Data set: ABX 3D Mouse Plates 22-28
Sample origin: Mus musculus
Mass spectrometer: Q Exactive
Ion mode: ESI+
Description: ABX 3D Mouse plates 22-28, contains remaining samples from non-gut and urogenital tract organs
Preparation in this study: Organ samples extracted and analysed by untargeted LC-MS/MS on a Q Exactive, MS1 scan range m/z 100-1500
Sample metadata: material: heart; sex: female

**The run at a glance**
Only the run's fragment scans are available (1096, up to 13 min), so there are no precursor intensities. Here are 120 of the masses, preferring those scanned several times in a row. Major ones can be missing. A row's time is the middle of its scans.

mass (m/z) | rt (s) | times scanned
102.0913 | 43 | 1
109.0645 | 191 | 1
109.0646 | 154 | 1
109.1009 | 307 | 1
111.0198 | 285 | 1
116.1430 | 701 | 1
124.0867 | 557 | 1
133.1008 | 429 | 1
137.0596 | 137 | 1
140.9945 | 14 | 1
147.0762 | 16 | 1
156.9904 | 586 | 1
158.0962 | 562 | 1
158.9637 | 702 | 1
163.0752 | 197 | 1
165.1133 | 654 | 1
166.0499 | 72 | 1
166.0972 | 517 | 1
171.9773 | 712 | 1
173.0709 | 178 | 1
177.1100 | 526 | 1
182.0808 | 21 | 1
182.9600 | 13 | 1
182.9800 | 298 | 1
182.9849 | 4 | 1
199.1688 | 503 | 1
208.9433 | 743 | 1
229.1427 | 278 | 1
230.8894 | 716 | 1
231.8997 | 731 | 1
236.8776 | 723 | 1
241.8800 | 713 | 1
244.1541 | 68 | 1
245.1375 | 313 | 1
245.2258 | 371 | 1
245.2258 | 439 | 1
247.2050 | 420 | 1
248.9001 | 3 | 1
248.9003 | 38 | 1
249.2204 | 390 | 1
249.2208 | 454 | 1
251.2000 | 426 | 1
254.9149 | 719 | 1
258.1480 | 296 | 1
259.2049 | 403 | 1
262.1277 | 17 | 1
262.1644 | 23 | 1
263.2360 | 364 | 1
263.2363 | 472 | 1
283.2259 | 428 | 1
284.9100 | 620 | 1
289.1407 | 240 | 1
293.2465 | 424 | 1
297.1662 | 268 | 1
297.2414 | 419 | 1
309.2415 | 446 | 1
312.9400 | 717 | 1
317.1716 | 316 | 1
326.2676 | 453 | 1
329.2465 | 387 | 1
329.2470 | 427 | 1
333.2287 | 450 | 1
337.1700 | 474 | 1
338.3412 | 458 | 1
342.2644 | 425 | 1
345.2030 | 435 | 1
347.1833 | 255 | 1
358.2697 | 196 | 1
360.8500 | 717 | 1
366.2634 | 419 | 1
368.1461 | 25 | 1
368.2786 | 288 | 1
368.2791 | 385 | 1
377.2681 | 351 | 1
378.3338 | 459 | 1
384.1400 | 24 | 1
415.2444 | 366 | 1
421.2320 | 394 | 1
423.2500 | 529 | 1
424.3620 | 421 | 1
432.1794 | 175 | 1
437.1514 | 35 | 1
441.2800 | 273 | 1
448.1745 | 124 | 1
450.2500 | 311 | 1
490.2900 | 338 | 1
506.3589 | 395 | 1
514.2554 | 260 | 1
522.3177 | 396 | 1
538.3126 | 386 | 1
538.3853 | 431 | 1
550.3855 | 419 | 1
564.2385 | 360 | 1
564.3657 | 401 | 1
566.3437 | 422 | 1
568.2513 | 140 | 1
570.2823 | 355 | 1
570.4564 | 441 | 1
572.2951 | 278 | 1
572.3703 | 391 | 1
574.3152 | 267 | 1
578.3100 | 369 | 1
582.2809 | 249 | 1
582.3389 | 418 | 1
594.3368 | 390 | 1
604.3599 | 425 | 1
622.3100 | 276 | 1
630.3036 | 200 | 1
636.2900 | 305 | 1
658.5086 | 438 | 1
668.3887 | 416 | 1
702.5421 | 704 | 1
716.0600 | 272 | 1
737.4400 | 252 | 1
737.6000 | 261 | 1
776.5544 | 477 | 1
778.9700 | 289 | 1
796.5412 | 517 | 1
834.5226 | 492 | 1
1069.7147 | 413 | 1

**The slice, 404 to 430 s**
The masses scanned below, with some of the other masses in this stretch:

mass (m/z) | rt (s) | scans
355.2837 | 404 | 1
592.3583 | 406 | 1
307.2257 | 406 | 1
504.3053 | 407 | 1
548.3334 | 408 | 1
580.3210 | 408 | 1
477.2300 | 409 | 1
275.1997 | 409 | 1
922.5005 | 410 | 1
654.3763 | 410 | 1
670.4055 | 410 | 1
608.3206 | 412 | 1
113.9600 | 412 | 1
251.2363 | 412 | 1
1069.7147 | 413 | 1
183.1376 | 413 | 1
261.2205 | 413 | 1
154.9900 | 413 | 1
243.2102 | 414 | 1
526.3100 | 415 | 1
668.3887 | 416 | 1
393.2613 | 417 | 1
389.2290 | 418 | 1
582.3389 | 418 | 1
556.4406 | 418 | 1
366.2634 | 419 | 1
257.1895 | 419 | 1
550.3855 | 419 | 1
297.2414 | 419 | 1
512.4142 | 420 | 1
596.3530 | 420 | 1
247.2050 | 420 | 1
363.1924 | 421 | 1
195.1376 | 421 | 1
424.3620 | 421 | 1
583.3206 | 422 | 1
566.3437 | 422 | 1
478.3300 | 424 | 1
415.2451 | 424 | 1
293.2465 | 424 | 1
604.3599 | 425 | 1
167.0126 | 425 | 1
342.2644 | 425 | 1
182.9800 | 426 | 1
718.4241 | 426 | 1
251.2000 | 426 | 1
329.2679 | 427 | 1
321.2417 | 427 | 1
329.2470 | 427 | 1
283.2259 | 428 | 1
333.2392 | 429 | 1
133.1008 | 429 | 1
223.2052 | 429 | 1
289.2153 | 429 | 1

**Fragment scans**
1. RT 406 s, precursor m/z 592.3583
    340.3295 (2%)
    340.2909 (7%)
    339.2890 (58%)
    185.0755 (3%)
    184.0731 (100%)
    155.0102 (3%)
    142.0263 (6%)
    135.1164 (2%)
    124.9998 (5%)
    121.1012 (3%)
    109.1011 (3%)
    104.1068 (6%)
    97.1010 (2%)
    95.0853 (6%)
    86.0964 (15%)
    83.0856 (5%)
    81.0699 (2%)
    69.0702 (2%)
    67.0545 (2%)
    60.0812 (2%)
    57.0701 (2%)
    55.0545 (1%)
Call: Tentatively the lipid PE 24:2;O (C29H54NO9P, [M+H]+). Estimated probability 0.55.
Assigned peaks: 339.2890: C21H39O3+; 184.0731: C5H15NO4P+; 142.0263: C2H9NO4P+; 124.9998: C2H6O4P+; 104.1068: C5H14NO+; 95.0853: C7H11+; 86.0964: C5H12N+; 83.0856: C6H11+

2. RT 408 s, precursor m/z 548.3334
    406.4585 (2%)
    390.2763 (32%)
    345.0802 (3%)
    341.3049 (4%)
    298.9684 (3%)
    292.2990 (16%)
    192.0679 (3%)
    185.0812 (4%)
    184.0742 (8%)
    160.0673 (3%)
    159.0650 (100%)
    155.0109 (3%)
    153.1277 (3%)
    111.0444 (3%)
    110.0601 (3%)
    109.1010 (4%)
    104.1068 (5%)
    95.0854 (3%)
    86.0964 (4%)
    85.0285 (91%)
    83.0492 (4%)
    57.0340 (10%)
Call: Tentatively the lipid PE O-22:3;O (C27H50NO8P, [M+H]+). Estimated probability 0.53.
Assigned peaks: 390.2763: C20H41NO4P+; 292.2990: C20H38N+; 159.0650: C7H11O4+; 104.1068: C5H14NO+; 85.0285: C4H5O2+; 83.0492: C5H7O+; 57.0340: C3H5O+

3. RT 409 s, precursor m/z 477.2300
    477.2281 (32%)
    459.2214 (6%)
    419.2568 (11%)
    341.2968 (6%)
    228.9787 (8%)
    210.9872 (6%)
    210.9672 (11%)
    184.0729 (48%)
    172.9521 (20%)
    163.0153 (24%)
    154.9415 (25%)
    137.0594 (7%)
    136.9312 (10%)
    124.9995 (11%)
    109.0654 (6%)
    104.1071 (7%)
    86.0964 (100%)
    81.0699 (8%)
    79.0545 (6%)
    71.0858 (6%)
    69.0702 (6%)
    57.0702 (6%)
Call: Small ions: 109.0654 C7H9O+, 104.1071 C5H14NO+, 86.0964 C5H12N+, 81.0699 C6H9+, 79.0545 C6H7+, 71.0858 C5H11+, 69.0702 C5H9+, 57.0702 C4H9+. Formula: undetermined. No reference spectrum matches.

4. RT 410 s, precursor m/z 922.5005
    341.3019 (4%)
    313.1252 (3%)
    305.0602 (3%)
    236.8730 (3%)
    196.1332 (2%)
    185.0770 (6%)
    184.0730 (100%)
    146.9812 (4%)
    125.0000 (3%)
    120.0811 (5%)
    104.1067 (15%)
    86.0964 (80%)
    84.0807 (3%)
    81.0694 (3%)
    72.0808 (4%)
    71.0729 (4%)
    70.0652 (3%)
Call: Small ions: 104.1067 C5H14NO+, 86.0964 C5H12N+. Formula: undetermined. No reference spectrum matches.

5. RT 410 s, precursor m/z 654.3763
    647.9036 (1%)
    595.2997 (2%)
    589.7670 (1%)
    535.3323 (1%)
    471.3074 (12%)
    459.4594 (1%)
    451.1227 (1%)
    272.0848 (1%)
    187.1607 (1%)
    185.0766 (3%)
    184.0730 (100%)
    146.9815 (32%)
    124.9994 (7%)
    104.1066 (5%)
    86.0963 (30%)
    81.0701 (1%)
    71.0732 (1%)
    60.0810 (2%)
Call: Small ions: 104.1066 C5H14NO+, 86.0963 C5H12N+. Formula: undetermined. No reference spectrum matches.

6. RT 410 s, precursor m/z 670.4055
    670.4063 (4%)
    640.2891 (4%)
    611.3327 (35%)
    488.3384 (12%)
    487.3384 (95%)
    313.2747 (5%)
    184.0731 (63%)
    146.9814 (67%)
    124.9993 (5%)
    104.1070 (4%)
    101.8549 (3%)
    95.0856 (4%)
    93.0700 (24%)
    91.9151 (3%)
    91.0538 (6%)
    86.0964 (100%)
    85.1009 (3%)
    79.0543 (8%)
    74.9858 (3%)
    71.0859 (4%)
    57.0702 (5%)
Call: Precursor loses C3H9N to 611.3327. Small ions: 93.0700 C7H9+, 91.0538 C7H7+, 86.0964 C5H12N+, 79.0543 C6H7+. Formula: undetermined. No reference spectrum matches.

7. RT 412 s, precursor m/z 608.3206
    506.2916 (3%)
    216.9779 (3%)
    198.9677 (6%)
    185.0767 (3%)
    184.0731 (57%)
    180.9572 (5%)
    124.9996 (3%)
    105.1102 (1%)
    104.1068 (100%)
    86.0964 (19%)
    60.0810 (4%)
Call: Tentative composition C28H51NO11P+. This scan alone may not settle the call. Estimated probability 0.72.
Possible structures for C28H50NO11P [M+H]+ (probability): 0.23 2-(prostaglandin G2)-glycero-3-phosphocholine, CCCCCC(C=CC1C2CC(OO2)C1CC=CCCCC(=O)OC(CO)COP(=O)([O-])OCC[N+](C)(C)C)OO; 0.05 CCCCCC(O)C=CC1C(O)CC(O)C1CC=CCC(=O)OCC(COP(=O)([O-])OCC[N+](C)(C)C)OC(C)=O; 0.03 CCCCCC(O)C=CC1C(O)CC(O)C1CC=CCC(=O)OC(COC(C)=O)COP(=O)([O-])OCC[N+](C)(C)C; 0.69 something else
Assigned peaks: 184.0731: C5H15NO4P+; 104.1068: C5H14NO+; 86.0964: C5H12N+

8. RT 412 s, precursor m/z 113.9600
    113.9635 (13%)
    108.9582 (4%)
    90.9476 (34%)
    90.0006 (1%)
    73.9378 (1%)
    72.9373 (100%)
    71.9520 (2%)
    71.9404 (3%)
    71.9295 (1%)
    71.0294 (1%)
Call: Reads as inorganic or metal-containing ion. Estimated probability 0.80.

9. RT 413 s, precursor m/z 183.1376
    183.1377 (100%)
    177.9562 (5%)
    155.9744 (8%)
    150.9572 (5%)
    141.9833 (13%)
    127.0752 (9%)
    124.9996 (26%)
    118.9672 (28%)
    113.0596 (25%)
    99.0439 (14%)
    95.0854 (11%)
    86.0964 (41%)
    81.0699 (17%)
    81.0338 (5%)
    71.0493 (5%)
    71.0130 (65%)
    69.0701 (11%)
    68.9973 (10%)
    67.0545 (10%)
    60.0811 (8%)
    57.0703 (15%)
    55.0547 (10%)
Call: Precursor loses C4H8 to 127.0752. Small ions: 127.0752 C7H11O2+, 113.0596 C6H9O2+, 99.0439 C5H7O2+, 95.0854 C7H11+, 81.0699 C6H9+, 81.0338 C5H5O+, 71.0493 C4H7O+, 71.0130 C3H3O2+, 69.0701 C5H9+, 67.0545 C5H7+, 60.0811 C3H10N+, 57.0703 C4H9+, 55.0547 C4H7+. Formula: undetermined. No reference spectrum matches.

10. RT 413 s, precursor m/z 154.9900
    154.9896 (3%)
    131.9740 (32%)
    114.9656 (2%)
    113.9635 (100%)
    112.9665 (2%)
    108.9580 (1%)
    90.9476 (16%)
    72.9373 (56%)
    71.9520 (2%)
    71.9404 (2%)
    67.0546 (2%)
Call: Reads as inorganic or metal-containing ion. Estimated probability 0.80.

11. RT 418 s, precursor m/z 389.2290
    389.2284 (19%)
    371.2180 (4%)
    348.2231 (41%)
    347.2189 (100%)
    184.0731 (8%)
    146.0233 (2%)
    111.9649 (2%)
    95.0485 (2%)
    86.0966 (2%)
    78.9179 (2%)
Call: Tentative composition C21H34NaO5+. Estimated probability 0.60.
Possible structures for C21H34O5 [M+Na]+ (probability): 0.11 4-hydroxy-6-(16-hydroxy-2-oxohexadecyl)pyran-2-one, O=C(CCCCCCCCCCCCCCO)Cc1cc(O)cc(=O)o1; 0.89 something else
Assigned peaks: 389.2284: C21H34NaO5+ (precursor); 347.2189: C19H32NaO4+

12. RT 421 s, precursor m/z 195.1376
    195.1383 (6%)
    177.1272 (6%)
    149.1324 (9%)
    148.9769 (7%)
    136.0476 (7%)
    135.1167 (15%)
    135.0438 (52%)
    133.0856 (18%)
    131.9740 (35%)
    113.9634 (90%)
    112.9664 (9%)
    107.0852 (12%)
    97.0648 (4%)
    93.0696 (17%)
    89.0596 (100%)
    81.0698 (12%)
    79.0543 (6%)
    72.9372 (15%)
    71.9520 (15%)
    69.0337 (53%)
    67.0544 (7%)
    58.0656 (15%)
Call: Composition C12H19O2+; not identified further.

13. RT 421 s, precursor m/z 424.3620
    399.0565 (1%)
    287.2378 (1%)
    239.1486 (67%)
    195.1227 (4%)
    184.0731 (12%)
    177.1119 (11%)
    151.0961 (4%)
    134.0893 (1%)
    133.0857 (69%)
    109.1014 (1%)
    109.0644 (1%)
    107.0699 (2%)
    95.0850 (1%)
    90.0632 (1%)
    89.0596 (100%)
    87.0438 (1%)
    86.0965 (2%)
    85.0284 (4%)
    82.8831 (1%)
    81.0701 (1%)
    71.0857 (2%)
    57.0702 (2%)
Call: [M+NH4]+ of C22H46O6; probably Laureth-5, CCCCCCCCCCCCOCCOCCOCCOCCOCCO or a near isomer. Estimated probability 0.77. Class: Organooxygen compounds.
Possible structures for C22H46O6 [M+NH4]+ (probability): 0.49 Laureth-5, CCCCCCCCCCCCOCCOCCOCCOCCOCCO; 0.17 CCCCCCCCCCC(C)OCCOCCOCCOCCOCCO; 0.09 CCCCCCCCCC(CC)OCCOCCOCCOCCOCCO; 0.04 CCCCCCCC(CCCC)OCCOCCOCCOCCOCCO; 0.21 something else
Assigned peaks: 239.1486: C10H23O6+; 151.0961: C6H15O4+

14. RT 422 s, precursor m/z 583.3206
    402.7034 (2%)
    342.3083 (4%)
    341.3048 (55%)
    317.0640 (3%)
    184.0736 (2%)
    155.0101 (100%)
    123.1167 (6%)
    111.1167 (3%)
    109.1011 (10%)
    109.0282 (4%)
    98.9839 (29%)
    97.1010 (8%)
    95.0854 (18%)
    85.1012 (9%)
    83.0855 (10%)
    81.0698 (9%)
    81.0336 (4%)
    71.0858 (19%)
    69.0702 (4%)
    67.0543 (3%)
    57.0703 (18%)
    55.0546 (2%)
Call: Probably LPI 18:0, C27H53O12P, as [M+H-H2O]+. Estimated probability 0.81.
Assigned peaks: 341.3048: C21H41O3+; 155.0101: C3H8O5P+; 123.1167: C9H15+; 109.1011: C8H13+; 98.9839: H4O4P+; 97.1010: C7H13+; 95.0854: C7H11+; 85.1012: C6H13+; 83.0855: C6H11+; 81.0698: C6H9+; 71.0858: C5H11+; 57.0703: C4H9+

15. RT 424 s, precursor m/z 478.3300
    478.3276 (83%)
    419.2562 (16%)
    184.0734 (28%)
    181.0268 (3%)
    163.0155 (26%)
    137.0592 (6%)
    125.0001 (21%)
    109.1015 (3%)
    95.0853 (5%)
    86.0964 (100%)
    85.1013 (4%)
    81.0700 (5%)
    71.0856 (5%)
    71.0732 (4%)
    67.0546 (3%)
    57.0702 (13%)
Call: Probably LPC 16:0, C24H50NO7P, as [M+H-H2O]+. Estimated probability 0.81.
Assigned peaks: 478.3276: C24H49NO6P+ (precursor); 419.2562: C21H40O6P+; 184.0734: C5H15NO4P+; 163.0155: C5H8O4P+; 137.0592: C8H9O2+; 125.0001: C2H6O4P+; 95.0853: C7H11+; 86.0964: C5H12N+; 81.0700: C6H9+; 71.0856: C5H11+; 57.0702: C4H9+

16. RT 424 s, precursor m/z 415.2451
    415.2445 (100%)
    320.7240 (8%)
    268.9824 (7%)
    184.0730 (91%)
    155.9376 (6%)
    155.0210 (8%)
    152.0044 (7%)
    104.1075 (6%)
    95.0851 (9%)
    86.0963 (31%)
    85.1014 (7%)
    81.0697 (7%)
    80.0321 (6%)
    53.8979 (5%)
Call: Small ions: 104.1075 C5H14NO+, 95.0851 C7H11+, 86.0963 C5H12N+, 85.1014 C6H13+, 81.0697 C6H9+. Formula: undetermined. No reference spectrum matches.

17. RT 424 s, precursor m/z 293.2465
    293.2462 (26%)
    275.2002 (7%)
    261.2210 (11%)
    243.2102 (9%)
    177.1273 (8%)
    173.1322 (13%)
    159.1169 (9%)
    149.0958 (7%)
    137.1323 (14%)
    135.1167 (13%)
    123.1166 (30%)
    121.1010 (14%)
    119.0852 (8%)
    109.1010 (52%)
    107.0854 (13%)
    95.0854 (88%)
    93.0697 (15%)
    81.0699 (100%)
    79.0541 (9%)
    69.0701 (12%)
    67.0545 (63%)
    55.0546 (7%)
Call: Tentatively the lipid FA 18:3 methyl ester (C19H32O2, [M+H]+). Estimated probability 0.59.
Assigned peaks: 293.2462: C19H33O2+ (precursor); 261.2210: C18H29O+; 243.2102: C18H27+; 177.1273: C12H17O+; 159.1169: C12H15+; 149.0958: C10H13O+; 137.1323: C10H17+; 135.1167: C10H15+; 123.1166: C9H15+; 121.1010: C9H13+; 119.0852: C9H11+; 109.1010: C8H13+; 107.0854: C8H11+; 95.0854: C7H11+; 93.0697: C7H9+; 81.0699: C6H9+; 79.0541: C6H7+; 69.0701: C5H9+; 67.0545: C5H7+; 55.0546: C4H7+

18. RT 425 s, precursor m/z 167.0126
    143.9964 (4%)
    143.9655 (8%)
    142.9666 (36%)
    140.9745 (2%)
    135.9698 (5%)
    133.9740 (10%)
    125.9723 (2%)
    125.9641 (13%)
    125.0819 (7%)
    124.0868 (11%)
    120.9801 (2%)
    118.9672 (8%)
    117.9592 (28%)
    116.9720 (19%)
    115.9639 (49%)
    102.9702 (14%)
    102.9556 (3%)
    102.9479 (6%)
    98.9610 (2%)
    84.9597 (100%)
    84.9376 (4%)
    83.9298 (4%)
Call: Reads as inorganic or metal-containing ion. Estimated probability 0.80.

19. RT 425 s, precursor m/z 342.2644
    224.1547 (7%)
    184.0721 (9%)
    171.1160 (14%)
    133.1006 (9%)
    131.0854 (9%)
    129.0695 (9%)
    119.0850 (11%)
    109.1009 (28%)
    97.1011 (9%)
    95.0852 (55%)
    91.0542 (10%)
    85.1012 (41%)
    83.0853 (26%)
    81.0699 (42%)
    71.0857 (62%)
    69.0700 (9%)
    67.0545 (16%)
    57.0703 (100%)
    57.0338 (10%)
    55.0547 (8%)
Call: Tentative composition C19H36NO4+. This scan alone may not settle the call. Estimated probability 0.75.
Assigned peaks: 171.1160: C13H15+; 133.1006: C10H13+; 131.0854: C10H11+; 129.0695: C10H9+; 119.0850: C9H11+; 109.1009: C8H13+; 97.1011: C7H13+; 95.0852: C7H11+; 91.0542: C7H7+; 85.1012: C6H13+; 83.0853: C6H11+; 81.0699: C6H9+; 71.0857: C5H11+; 69.0700: C5H9+; 67.0545: C5H7+; 57.0703: C4H9+; 57.0338: C3H5O+; 55.0547: C4H7+

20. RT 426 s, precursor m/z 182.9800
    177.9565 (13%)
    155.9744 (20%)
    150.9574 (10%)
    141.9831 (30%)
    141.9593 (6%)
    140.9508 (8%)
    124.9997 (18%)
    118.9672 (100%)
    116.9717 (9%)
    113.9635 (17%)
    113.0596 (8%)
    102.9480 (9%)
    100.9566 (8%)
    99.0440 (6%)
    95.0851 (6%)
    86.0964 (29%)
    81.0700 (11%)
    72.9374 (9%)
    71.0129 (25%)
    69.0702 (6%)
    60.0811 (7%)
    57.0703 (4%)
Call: Reads as inorganic or metal-containing ion. Estimated probability 0.80.

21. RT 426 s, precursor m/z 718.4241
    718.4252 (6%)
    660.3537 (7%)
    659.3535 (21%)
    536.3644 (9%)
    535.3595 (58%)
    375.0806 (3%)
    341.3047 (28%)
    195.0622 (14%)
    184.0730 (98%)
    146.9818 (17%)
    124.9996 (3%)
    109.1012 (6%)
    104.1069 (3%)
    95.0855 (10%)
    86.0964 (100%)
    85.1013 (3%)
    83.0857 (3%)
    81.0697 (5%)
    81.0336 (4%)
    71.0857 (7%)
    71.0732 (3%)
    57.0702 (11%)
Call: Tentative composition C34H66NNaO11P+. Estimated probability 0.84.
Assigned peaks: 718.4252: C34H66NNaO11P+ (precursor); 659.3535: C31H57NaO11P+; 535.3595: C29H52NaO7+; 341.3047: C21H41O3+; 195.0622: C8H12NaO4+; 146.9818: C2H5NaO4P+; 109.1012: C8H13+; 95.0855: C7H11+; 86.0964: C5H12N+; 81.0697: C6H9+; 71.0857: C5H11+; 57.0702: C4H9+

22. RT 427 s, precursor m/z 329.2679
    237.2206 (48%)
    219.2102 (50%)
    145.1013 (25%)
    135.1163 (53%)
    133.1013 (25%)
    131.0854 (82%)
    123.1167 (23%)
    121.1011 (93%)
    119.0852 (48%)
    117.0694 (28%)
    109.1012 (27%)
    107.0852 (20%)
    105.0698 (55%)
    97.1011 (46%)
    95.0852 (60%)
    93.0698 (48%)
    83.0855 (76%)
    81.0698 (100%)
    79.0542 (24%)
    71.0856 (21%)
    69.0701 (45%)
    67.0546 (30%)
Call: Tentatively the lipid MG 16:1 (C19H36O4, [M+H]+). Estimated probability 0.56.
Assigned peaks: 237.2206: C16H29O+; 219.2102: C16H27+; 145.1013: C11H13+; 135.1163: C10H15+; 133.1013: C10H13+; 131.0854: C10H11+; 123.1167: C9H15+; 121.1011: C9H13+; 119.0852: C9H11+; 117.0694: C9H9+; 109.1012: C8H13+; 107.0852: C8H11+; 105.0698: C8H9+; 97.1011: C7H13+; 95.0852: C7H11+; 93.0698: C7H9+; 83.0855: C6H11+; 81.0698: C6H9+; 79.0542: C6H7+; 71.0856: C5H11+; 69.0701: C5H9+; 67.0546: C5H7+

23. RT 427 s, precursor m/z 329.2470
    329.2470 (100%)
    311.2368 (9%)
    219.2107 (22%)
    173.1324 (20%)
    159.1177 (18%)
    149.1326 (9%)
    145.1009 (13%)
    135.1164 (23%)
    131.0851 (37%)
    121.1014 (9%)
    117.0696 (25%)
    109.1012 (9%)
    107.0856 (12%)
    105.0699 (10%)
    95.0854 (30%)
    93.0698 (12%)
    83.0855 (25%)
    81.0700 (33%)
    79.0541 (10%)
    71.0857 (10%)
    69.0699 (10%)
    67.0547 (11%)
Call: Composition C22H33O2+; not identified further. This scan alone may not settle the call. Estimated probability 0.98.
Assigned peaks: 329.2470: C22H33O2+ (precursor); 311.2368: C22H31O+; 219.2107: C16H27+; 173.1324: C13H17+; 149.1326: C11H17+; 145.1009: C11H13+; 135.1164: C10H15+; 131.0851: C10H11+; 121.1014: C9H13+; 117.0696: C9H9+; 109.1012: C8H13+; 107.0856: C8H11+; 105.0699: C8H9+; 95.0854: C7H11+; 93.0698: C7H9+; 83.0855: C6H11+; 81.0700: C6H9+; 79.0541: C6H7+; 71.0857: C5H11+; 69.0699: C5H9+; 67.0547: C5H7+

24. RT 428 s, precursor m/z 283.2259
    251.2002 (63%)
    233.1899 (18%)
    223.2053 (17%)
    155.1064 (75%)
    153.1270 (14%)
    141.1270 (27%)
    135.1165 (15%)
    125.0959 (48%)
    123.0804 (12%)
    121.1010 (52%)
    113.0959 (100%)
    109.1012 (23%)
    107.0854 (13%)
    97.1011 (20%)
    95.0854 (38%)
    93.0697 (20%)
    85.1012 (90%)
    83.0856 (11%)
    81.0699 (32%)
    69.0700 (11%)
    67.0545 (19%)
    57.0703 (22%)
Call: Tentatively the lipid FA 16:2;O methyl ester (C17H30O3, [M+H]+). Estimated probability 0.61.
Assigned peaks: 251.2002: C16H27O2+; 233.1899: C16H25O+; 223.2053: C15H27O+; 155.1064: C9H15O2+; 153.1270: C10H17O+; 141.1270: C9H17O+; 135.1165: C10H15+; 125.0959: C8H13O+; 123.0804: C8H11O+; 121.1010: C9H13+; 113.0959: C7H13O+; 109.1012: C8H13+; 107.0854: C8H11+; 97.1011: C7H13+; 95.0854: C7H11+; 93.0697: C7H9+; 85.1012: C6H13+; 83.0856: C6H11+; 81.0699: C6H9+; 69.0700: C5H9+; 67.0545: C5H7+; 57.0703: C4H9+

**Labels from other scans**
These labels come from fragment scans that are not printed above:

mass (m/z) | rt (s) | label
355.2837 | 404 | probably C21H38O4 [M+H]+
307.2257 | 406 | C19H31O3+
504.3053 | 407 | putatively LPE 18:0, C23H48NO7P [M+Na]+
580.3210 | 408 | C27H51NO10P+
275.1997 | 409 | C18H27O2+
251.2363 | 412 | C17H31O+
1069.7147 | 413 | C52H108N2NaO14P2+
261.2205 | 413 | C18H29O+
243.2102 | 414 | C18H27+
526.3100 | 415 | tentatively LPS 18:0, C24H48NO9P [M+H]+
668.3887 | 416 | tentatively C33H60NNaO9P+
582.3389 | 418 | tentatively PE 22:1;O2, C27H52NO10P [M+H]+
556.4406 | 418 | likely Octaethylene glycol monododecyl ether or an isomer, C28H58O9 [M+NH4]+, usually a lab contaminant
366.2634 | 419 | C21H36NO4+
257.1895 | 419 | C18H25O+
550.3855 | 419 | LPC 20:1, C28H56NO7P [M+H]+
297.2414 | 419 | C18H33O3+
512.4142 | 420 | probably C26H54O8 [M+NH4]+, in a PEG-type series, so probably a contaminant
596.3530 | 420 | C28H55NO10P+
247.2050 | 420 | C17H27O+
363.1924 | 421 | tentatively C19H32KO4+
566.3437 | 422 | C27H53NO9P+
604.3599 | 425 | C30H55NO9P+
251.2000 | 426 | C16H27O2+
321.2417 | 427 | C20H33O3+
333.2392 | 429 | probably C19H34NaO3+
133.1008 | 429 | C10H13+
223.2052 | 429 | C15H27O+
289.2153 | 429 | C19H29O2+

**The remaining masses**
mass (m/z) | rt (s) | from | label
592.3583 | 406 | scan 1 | tentatively PE 24:2;O, C29H54NO9P [M+H]+
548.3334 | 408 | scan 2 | tentatively PE O-22:3;O, C27H50NO8P [M+H]+
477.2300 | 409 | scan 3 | unlabelled
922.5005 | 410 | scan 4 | unlabelled
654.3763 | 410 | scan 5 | unlabelled
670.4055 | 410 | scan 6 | unlabelled
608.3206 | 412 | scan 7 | tentatively C28H51NO11P+
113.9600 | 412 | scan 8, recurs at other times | probably an inorganic or metal-containing ion (perhaps background, or a peak's tail)
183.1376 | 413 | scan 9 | unlabelled
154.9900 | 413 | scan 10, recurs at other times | probably an inorganic or metal-containing ion (perhaps background, or a peak's tail)
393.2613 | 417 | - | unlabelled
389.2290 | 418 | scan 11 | tentatively C21H34NaO5+
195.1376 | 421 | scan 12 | probably C12H19O2+
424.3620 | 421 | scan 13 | likely Laureth-5 or an isomer, C22H46O6 [M+NH4]+, usually a lab contaminant
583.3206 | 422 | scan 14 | likely LPI 18:0, C27H53O12P [M+H-H2O]+
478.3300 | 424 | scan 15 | likely LPC 16:0, C24H50NO7P [M+H-H2O]+
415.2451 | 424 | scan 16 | unlabelled
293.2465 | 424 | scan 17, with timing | tentatively FA 18:3 methyl ester, C19H32O2 [M+H]+, though it may just be [M+H-2H2O]+ of the molecule that gives 329.2679 (tentatively MG 16:1)
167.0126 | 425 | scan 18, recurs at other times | probably an inorganic or metal-containing ion (perhaps background, or a peak's tail)
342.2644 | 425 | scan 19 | tentatively C19H36NO4+
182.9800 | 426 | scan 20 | probably an inorganic or metal-containing ion
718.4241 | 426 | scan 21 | tentatively C34H66NNaO11P+
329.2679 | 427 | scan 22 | tentatively MG 16:1, C19H36O4 [M+H]+
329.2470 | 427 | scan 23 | probably C22H33O2+
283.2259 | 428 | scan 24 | tentatively FA 16:2;O methyl ester, C17H30O3 [M+H]+